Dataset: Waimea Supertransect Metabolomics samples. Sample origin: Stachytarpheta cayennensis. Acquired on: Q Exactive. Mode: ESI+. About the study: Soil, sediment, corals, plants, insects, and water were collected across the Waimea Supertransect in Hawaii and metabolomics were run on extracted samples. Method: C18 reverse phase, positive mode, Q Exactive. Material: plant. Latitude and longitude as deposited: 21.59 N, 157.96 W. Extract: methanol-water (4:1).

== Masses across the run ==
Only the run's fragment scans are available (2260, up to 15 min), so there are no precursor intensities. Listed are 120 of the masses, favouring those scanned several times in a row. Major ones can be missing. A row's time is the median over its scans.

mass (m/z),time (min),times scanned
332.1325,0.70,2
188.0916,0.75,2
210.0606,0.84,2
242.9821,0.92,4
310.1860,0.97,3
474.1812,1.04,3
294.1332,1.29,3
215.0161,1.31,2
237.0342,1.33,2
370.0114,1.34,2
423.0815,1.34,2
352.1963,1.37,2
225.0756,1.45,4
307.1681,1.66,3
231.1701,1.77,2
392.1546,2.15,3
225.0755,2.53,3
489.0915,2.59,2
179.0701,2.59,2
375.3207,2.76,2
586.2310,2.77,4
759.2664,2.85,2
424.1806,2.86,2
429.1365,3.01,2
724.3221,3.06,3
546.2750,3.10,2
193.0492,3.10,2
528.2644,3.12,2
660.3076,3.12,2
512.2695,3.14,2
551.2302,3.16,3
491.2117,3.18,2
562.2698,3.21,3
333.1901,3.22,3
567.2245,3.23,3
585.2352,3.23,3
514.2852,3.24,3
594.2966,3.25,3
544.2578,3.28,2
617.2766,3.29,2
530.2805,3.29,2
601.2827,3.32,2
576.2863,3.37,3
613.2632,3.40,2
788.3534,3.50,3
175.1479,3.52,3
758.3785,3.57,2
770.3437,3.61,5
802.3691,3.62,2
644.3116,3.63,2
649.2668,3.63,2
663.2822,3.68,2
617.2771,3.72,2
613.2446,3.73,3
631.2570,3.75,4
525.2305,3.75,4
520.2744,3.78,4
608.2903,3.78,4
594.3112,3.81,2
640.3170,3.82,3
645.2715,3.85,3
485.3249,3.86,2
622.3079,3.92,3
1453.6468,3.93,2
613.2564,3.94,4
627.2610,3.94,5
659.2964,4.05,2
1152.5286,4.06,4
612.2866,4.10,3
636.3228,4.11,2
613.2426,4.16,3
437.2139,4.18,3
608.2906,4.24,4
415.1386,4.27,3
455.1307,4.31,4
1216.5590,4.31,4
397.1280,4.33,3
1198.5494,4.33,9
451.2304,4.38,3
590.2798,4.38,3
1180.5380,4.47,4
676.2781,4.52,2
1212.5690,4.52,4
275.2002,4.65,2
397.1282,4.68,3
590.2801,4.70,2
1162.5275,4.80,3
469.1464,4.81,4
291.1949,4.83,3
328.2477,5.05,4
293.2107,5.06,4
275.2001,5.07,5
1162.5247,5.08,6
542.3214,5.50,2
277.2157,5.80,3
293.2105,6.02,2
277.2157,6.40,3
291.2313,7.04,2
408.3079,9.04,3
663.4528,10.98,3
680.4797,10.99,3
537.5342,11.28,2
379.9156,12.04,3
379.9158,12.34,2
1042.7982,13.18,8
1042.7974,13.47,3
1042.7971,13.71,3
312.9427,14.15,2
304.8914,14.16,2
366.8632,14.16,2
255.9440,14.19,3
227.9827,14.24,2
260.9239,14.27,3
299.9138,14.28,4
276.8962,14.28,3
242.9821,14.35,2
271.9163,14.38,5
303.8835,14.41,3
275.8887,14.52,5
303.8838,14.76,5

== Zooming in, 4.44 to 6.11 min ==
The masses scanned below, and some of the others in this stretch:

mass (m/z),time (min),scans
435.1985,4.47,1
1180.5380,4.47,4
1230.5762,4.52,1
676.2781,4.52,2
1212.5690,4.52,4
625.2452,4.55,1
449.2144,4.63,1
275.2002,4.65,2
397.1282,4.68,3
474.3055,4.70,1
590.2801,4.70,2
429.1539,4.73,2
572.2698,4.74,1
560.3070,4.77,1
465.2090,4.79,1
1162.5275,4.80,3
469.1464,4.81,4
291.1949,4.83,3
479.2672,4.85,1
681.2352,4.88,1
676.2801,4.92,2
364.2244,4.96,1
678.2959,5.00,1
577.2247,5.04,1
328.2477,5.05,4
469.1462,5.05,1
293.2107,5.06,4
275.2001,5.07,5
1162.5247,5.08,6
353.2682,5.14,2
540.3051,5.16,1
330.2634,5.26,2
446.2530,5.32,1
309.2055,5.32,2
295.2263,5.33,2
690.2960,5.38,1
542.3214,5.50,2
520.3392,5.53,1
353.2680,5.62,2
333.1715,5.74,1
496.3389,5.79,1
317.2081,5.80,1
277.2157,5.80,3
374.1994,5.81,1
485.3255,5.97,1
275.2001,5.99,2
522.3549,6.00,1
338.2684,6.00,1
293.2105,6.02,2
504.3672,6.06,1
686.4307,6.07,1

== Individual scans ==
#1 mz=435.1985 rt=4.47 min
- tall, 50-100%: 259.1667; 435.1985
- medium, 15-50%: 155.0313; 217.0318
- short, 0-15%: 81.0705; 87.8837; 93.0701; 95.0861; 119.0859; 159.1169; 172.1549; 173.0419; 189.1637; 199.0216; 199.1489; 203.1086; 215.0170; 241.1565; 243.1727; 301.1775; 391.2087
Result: Likely formula C21H32O8 ([M+Na]+, ion C21H32NaO8+).
Assigned peaks:
435.1985 C21H32NaO8+ precursor
391.2087 C20H32NaO6+ loss of CO2
259.1667 C15H24NaO2+
241.1565 C15H22NaO+
217.0318 C6H10NaO7+
215.0170 C6H8NaO7+
199.1489 C15H19+
199.0216 C6H8NaO6+
189.1637 C14H21+
173.0419 C5H10NaO5+
155.0313 C5H8NaO4+
119.0859 C9H11+
81.0705 C6H9+

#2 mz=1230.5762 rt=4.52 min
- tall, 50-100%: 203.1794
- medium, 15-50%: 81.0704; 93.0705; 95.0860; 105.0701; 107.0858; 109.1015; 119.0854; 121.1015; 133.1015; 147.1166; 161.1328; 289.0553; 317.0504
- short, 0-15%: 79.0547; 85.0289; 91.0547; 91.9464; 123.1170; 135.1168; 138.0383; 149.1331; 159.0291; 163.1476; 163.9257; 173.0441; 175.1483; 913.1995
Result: Small ions: 161.1328 C12H17+, 159.0291 C6H7O5+, 147.1166 C11H15+, 135.1168 C10H15+, 133.1015 C10H13+, 123.1170 C9H15+, 121.1015 C9H13+, 119.0854 C9H11+, 109.1015 C8H13+, 107.0858 C8H11+, 105.0701 C8H9+, 95.0860 C7H11+, 93.0705 C7H9+, 91.0547 C7H7+, 85.0289 C4H5O2+, 81.0704 C6H9+, 79.0547 C6H7+.

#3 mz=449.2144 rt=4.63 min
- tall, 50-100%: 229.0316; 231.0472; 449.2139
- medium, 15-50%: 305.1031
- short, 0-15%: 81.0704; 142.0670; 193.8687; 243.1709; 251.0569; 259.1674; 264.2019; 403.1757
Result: Likely formula C22H34O8 ([M+Na]+, ion C22H34NaO8+).
Assigned peaks:
449.2139 C22H34NaO8+ precursor
259.1674 C15H24NaO2+
231.0472 C7H12NaO7+
229.0316 C7H10NaO7+

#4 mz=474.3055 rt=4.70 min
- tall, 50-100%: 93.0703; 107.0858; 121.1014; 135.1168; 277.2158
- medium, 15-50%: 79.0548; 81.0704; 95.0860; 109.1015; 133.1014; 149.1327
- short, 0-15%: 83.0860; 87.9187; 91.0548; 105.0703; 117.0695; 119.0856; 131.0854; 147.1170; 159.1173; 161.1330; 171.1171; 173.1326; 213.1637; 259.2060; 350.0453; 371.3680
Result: Likely formula C24H40O8 ([M+NH4]+, ion C24H44NO8+).
Assigned peaks:
277.2158 C18H29O2+
259.2060 C18H27O+
213.1637 C16H21+
173.1326 C13H17+
171.1171 C13H15+
161.1330 C12H17+
159.1173 C12H15+
149.1327 C11H17+
147.1170 C11H15+
135.1168 C10H15+
133.1014 C10H13+
131.0854 C10H11+
121.1014 C9H13+
119.0856 C9H11+
117.0695 C9H9+
109.1015 C8H13+
107.0858 C8H11+
105.0703 C8H9+
95.0860 C7H11+
93.0703 C7H9+
91.0548 C7H7+
83.0860 C6H11+
81.0704 C6H9+
79.0548 C6H7+

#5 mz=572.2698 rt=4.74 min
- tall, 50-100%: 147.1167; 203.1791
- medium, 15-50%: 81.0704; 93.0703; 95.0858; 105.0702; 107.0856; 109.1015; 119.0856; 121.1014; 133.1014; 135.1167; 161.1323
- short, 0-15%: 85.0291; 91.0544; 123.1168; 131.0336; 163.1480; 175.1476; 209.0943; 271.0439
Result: Likely formula C27H38O12 ([M+NH4]+, ion C27H42NO12+).
Assigned peaks:
203.1791 C15H23+
175.1476 C13H19+
163.1480 C12H19+
161.1323 C12H17+
147.1167 C11H15+
135.1167 C10H15+
133.1014 C10H13+
131.0336 C5H7O4+
123.1168 C9H15+
121.1014 C9H13+
119.0856 C9H11+
109.1015 C8H13+
107.0856 C8H11+
105.0702 C8H9+
95.0858 C7H11+
93.0703 C7H9+
91.0544 C7H7+
85.0291 C4H5O2+
81.0704 C6H9+

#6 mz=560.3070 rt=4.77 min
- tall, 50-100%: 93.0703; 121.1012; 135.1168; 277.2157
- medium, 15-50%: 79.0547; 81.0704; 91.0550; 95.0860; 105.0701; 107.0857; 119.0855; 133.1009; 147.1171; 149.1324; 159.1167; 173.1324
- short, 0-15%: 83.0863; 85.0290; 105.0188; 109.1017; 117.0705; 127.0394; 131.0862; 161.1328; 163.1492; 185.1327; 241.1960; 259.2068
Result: Likely formula C27H42O11 ([M+NH4]+, ion C27H46NO11+). Likely class: Fatty Acyls.
Assigned peaks:
277.2157 C18H29O2+
259.2068 C18H27O+
241.1960 C18H25+
185.1327 C14H17+
173.1324 C13H17+
163.1492 C12H19+
161.1328 C12H17+
159.1167 C12H15+
149.1324 C11H17+
147.1171 C11H15+
135.1168 C10H15+
133.1009 C10H13+
131.0862 C10H11+
127.0394 C6H7O3+
121.1012 C9H13+
119.0855 C9H11+
117.0705 C9H9+
109.1017 C8H13+
107.0857 C8H11+
105.0701 C8H9+
105.0188 C3H5O4+
95.0860 C7H11+
93.0703 C7H9+
91.0550 C7H7+
85.0290 C4H5O2+
83.0863 C6H11+
81.0704 C6H9+
79.0547 C6H7+

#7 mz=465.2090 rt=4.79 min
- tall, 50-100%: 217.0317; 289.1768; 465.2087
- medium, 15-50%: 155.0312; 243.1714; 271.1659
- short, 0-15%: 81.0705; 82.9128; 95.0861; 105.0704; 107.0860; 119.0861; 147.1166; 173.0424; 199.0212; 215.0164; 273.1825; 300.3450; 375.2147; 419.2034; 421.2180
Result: Likely formula C22H34O9 ([M+Na]+, ion C22H34NaO9+).
Assigned peaks:
465.2087 C22H34NaO9+ precursor
419.2034 C21H32NaO7+ loss of CH2O2
375.2147 C20H32NaO5+ loss of C2H2O4
289.1768 C16H26NaO3+
273.1825 C16H26NaO2+
243.1714 C15H24NaO+
217.0317 C6H10NaO7+
215.0164 C6H8NaO7+
199.0212 C6H8NaO6+
173.0424 C5H10NaO5+
155.0312 C5H8NaO4+
107.0860 C8H11+
95.0861 C7H11+

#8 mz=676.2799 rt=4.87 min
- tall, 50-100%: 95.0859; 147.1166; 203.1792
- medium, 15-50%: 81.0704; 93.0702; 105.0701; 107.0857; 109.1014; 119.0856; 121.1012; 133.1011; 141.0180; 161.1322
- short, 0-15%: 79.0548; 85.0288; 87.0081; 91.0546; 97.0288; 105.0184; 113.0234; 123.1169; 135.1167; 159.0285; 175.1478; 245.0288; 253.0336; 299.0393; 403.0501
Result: Likely formula C30H42O16 ([M+NH4]+, ion C30H46NO16+).
Assigned peaks:
403.0501 C15H15O13+
299.0393 C12H11O9+
253.0336 C11H9O7+
245.0288 C9H9O8+
203.1792 C15H23+
175.1478 C13H19+
161.1322 C12H17+
159.0285 C6H7O5+
147.1166 C11H15+
141.0180 C6H5O4+
135.1167 C10H15+
133.1011 C10H13+
123.1169 C9H15+
121.1012 C9H13+
119.0856 C9H11+
113.0234 C5H5O3+
109.1014 C8H13+
107.0857 C8H11+
105.0701 C8H9+
105.0184 C3H5O4+
97.0288 C5H5O2+
95.0859 C7H11+
93.0702 C7H9+
91.0546 C7H7+
87.0081 C3H3O3+
85.0288 C4H5O2+
81.0704 C6H9+
79.0548 C6H7+

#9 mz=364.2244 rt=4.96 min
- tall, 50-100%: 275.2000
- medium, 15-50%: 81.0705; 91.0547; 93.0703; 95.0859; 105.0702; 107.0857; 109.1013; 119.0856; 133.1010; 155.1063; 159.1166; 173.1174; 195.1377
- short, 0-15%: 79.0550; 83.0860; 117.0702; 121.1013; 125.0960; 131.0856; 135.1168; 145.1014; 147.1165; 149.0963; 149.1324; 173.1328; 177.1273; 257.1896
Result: Tentative composition C18H35ClNO4+.
Assigned peaks:
195.1377 C12H19O2+
177.1273 C12H17O+
173.1328 C13H17+
173.1174 C9H17O3+
159.1166 C12H15+
155.1063 C9H15O2+
149.1324 C11H17+
149.0963 C10H13O+
147.1165 C11H15+
145.1014 C11H13+
135.1168 C10H15+
133.1010 C10H13+
131.0856 C10H11+
125.0960 C8H13O+
121.1013 C9H13+
119.0856 C9H11+
117.0702 C9H9+
109.1013 C8H13+
107.0857 C8H11+
105.0702 C8H9+
95.0859 C7H11+
93.0703 C7H9+
91.0547 C7H7+
83.0860 C6H11+
81.0705 C6H9+
79.0550 C6H7+

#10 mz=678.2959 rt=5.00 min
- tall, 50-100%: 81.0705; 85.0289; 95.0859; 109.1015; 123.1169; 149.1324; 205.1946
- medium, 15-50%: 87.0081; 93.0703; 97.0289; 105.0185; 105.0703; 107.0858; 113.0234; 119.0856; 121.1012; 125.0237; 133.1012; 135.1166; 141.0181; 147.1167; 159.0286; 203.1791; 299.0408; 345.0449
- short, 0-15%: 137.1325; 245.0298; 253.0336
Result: Likely formula C30H44O16 ([M+NH4]+, ion C30H48NO16+).
Assigned peaks:
345.0449 C13H13O11+
299.0408 C12H11O9+
253.0336 C11H9O7+
245.0298 C9H9O8+
205.1946 C15H25+
203.1791 C15H23+
159.0286 C6H7O5+
149.1324 C11H17+
147.1167 C11H15+
141.0181 C6H5O4+
137.1325 C10H17+
135.1166 C10H15+
133.1012 C10H13+
125.0237 C6H5O3+
123.1169 C9H15+
121.1012 C9H13+
119.0856 C9H11+
113.0234 C5H5O3+
109.1015 C8H13+
107.0858 C8H11+
105.0703 C8H9+
105.0185 C3H5O4+
97.0289 C5H5O2+
95.0859 C7H11+
93.0703 C7H9+
87.0081 C3H3O3+
85.0289 C4H5O2+
81.0705 C6H9+

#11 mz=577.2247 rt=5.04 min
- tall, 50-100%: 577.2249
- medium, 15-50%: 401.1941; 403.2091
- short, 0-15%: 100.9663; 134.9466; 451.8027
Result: Ion formula C27H38NaO12+; adduct and structure open.
Assigned peaks:
577.2249 C27H38NaO12+ precursor
403.2091 C21H32NaO6+
401.1941 C21H30NaO6+

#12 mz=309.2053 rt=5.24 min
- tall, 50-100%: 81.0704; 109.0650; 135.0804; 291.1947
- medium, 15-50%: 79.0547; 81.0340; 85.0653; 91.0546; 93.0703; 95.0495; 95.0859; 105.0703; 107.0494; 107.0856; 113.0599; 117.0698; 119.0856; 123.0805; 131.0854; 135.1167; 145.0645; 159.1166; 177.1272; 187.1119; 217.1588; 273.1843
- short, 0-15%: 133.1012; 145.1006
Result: Level 3: related to the [M+H-H2O]+ ion of FA 18:4+1O, CCC=CCC1C(=O)C=CC1CCCCCCCC(=O)O, with +H2O2 (+34.0055 Da). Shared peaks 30, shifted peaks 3. Ion formula C18H29O4+. Treat the relationship as a lead only.
Assigned peaks:
291.1947 C18H27O3+ loss of H2O
273.1843 C18H25O2+ loss of 2 H2O
159.1166 C12H15+
145.1006 C11H13+
145.0645 C10H9O+
135.1167 C10H15+
135.0804 C9H11O+
133.1012 C10H13+
131.0854 C10H11+
123.0805 C8H11O+
119.0856 C9H11+
117.0698 C9H9+
113.0599 C6H9O2+
109.0650 C7H9O+
107.0856 C8H11+
107.0494 C7H7O+
105.0703 C8H9+
95.0859 C7H11+
95.0495 C6H7O+
93.0703 C7H9+
91.0546 C7H7+
81.0704 C6H9+
79.0547 C6H7+

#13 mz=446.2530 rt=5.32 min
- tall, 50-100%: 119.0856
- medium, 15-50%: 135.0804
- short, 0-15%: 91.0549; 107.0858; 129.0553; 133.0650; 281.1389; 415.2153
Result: Ion formula C25H36NO6+; adduct and structure open.
Assigned peaks:
135.0804 C9H11O+
119.0856 C9H11+
107.0858 C8H11+

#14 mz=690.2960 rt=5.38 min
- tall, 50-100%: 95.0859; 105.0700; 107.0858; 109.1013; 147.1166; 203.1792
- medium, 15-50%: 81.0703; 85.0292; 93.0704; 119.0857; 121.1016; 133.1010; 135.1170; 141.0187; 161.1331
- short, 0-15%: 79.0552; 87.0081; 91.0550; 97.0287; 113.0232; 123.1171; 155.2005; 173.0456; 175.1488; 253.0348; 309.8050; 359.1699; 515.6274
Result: Formula C31H44O16 ([M+NH4]+), rings plus double bonds: 10. No structure assigned.
Assigned peaks:
359.1699 C17H27O8+
253.0348 C11H9O7+
203.1792 C15H23+
175.1488 C13H19+
173.0456 C7H9O5+
161.1331 C12H17+
147.1166 C11H15+
141.0187 C6H5O4+
135.1170 C10H15+
133.1010 C10H13+
123.1171 C9H15+
121.1016 C9H13+
119.0857 C9H11+
113.0232 C5H5O3+
109.1013 C8H13+
107.0858 C8H11+
105.0700 C8H9+
97.0287 C5H5O2+
95.0859 C7H11+
93.0704 C7H9+
91.0550 C7H7+
87.0081 C3H3O3+
85.0292 C4H5O2+
81.0703 C6H9+
79.0552 C6H7+

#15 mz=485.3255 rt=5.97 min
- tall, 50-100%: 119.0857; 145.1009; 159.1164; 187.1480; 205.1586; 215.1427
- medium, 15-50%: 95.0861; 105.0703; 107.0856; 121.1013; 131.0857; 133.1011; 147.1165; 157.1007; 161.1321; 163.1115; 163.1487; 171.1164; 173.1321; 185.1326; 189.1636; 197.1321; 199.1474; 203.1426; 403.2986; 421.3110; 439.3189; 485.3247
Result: Level 3: related to the [M+H-H2O]+ ion of arjunic acid, CC1(C)CCC2(C(=O)O)CCC3(C)C(=CCC4C5(C)CC(O)C(O)C(C)(C)C5CCC43C)C2C1O, with +O -H2 (+13.9793 Da). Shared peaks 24, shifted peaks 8. Ion formula C30H45O5+. The formula is firmer than the structure.
Assigned peaks:
485.3247 C30H45O5+ precursor
421.3110 C29H41O2+ loss of CH2O2 + H2O
403.2986 C29H39O+
215.1427 C15H19O+
205.1586 C14H21O+
203.1426 C14H19O+
189.1636 C14H21+
187.1480 C14H19+
185.1326 C14H17+
173.1321 C13H17+
171.1164 C13H15+
163.1487 C12H19+
163.1115 C11H15O+
161.1321 C12H17+
159.1164 C12H15+
157.1007 C12H13+
147.1165 C11H15+
145.1009 C11H13+
133.1011 C10H13+
131.0857 C10H11+
121.1013 C9H13+
119.0857 C9H11+
107.0856 C8H11+
105.0703 C8H9+
95.0861 C7H11+

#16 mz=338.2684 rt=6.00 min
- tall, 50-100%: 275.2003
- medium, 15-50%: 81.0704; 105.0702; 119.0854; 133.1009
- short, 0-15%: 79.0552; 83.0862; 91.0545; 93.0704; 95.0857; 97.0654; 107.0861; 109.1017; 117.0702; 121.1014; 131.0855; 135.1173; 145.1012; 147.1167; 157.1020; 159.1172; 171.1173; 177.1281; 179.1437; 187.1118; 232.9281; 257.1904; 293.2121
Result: Ion formula C20H36NO3+; adduct and structure open.
Assigned peaks:
293.2121 C18H29O3+ loss of C2H7N
275.2003 C18H27O2+
257.1904 C18H25O+
179.1437 C12H19O+
177.1281 C12H17O+
171.1173 C13H15+
159.1172 C12H15+
157.1020 C12H13+
147.1167 C11H15+
145.1012 C11H13+
135.1173 C10H15+
133.1009 C10H13+
131.0855 C10H11+
121.1014 C9H13+
119.0854 C9H11+
117.0702 C9H9+
109.1017 C8H13+
107.0861 C8H11+
105.0702 C8H9+
97.0654 C6H9O+
95.0857 C7H11+
93.0704 C7H9+
91.0545 C7H7+
83.0862 C6H11+
81.0704 C6H9+
79.0552 C6H7+

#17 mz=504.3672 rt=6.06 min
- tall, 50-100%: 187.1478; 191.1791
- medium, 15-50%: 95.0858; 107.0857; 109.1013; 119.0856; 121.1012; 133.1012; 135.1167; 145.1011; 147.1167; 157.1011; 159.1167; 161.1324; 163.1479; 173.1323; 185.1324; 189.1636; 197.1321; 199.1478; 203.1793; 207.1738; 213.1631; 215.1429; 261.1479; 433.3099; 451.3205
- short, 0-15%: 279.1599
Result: Ion formula C30H50NO5+; adduct and structure open. Likely class: Prenol lipids.
Assigned peaks:
451.3205 C30H43O3+ loss of 2 H2O + NH3
433.3099 C30H41O2+
279.1599 C16H23O4+
261.1479 C16H21O3+
215.1429 C15H19O+
213.1631 C16H21+
207.1738 C14H23O+
203.1793 C15H23+
199.1478 C15H19+
197.1321 C15H17+
191.1791 C14H23+
189.1636 C14H21+
187.1478 C14H19+
185.1324 C14H17+
173.1323 C13H17+
163.1479 C12H19+
161.1324 C12H17+
159.1167 C12H15+
157.1011 C12H13+
147.1167 C11H15+
145.1011 C11H13+
135.1167 C10H15+
133.1012 C10H13+
121.1012 C9H13+
119.0856 C9H11+
109.1013 C8H13+
107.0857 C8H11+
95.0858 C7H11+

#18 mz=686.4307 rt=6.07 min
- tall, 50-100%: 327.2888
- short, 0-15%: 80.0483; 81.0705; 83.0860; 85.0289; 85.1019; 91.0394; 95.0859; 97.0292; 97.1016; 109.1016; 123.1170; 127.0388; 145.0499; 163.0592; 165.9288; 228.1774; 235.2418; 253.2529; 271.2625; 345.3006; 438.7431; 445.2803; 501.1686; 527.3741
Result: Tentative composition C32H64NO14+.
Assigned peaks:
345.3006 C20H41O4+
327.2888 C20H39O3+
271.2625 C17H35O2+
253.2529 C17H33O+
145.0499 C6H9O4+
109.1016 C8H13+
97.1016 C7H13+
97.0292 C5H5O2+
95.0859 C7H11+
91.0394 C3H7O3+
85.1019 C6H13+
85.0289 C4H5O2+
83.0860 C6H11+
81.0705 C6H9+

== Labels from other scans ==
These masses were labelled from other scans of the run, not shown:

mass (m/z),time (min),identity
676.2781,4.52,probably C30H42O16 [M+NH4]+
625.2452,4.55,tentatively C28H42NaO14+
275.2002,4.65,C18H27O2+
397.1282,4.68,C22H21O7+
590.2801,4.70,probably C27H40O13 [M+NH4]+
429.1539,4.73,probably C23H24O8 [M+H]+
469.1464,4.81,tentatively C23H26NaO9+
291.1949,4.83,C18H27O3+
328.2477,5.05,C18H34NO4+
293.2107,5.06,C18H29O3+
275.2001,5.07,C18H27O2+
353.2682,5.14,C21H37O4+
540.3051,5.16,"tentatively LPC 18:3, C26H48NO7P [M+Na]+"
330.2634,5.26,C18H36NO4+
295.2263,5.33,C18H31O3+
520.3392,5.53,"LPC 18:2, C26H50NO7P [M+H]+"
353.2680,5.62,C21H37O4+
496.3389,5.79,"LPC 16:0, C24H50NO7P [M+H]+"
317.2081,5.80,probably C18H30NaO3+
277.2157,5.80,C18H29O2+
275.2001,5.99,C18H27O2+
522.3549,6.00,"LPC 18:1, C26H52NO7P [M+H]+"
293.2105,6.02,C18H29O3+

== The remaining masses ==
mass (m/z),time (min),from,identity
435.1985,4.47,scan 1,probably C21H32O8 [M+Na]+
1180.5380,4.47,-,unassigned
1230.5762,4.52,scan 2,unassigned
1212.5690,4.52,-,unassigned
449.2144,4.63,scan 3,probably C22H34O8 [M+Na]+
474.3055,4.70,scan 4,probably C24H40O8 [M+NH4]+
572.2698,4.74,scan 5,probably C27H38O12 [M+NH4]+
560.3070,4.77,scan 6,probably C27H42O11 [M+NH4]+
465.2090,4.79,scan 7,probably C22H34O9 [M+Na]+
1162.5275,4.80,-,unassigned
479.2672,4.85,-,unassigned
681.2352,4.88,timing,probably [M+Na]+ of the molecule that gives 676.2801 (C30H42O16)
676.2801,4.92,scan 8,probably C30H42O16 [M+NH4]+
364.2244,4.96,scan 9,tentatively C18H35ClNO4+
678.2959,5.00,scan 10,probably C30H44O16 [M+NH4]+
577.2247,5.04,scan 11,C27H38NaO12+
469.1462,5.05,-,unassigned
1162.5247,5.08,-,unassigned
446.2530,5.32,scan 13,C25H36NO6+
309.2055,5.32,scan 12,C18H29O4+
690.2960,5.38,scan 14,probably C31H44O16 [M+NH4]+
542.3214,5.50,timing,probably [M+Na]+ of the molecule that gives 520.3392 (LPC 18:2)
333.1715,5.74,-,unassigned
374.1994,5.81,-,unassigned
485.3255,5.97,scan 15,C30H45O5+
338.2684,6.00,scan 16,C20H36NO3+
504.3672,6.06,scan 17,C30H50NO5+
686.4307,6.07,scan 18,tentatively C32H64NO14+

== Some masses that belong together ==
- At 4.92 min, 2 masses probably come from one molecule, C30H42O16: 676.2801 [M+NH4]+ and 681.2352 [M+Na]+.
- At 5.53 min, 2 masses probably come from one molecule, LPC 18:2 (C26H50NO7P): 520.3392 [M+H]+ and 542.3214 [M+Na]+.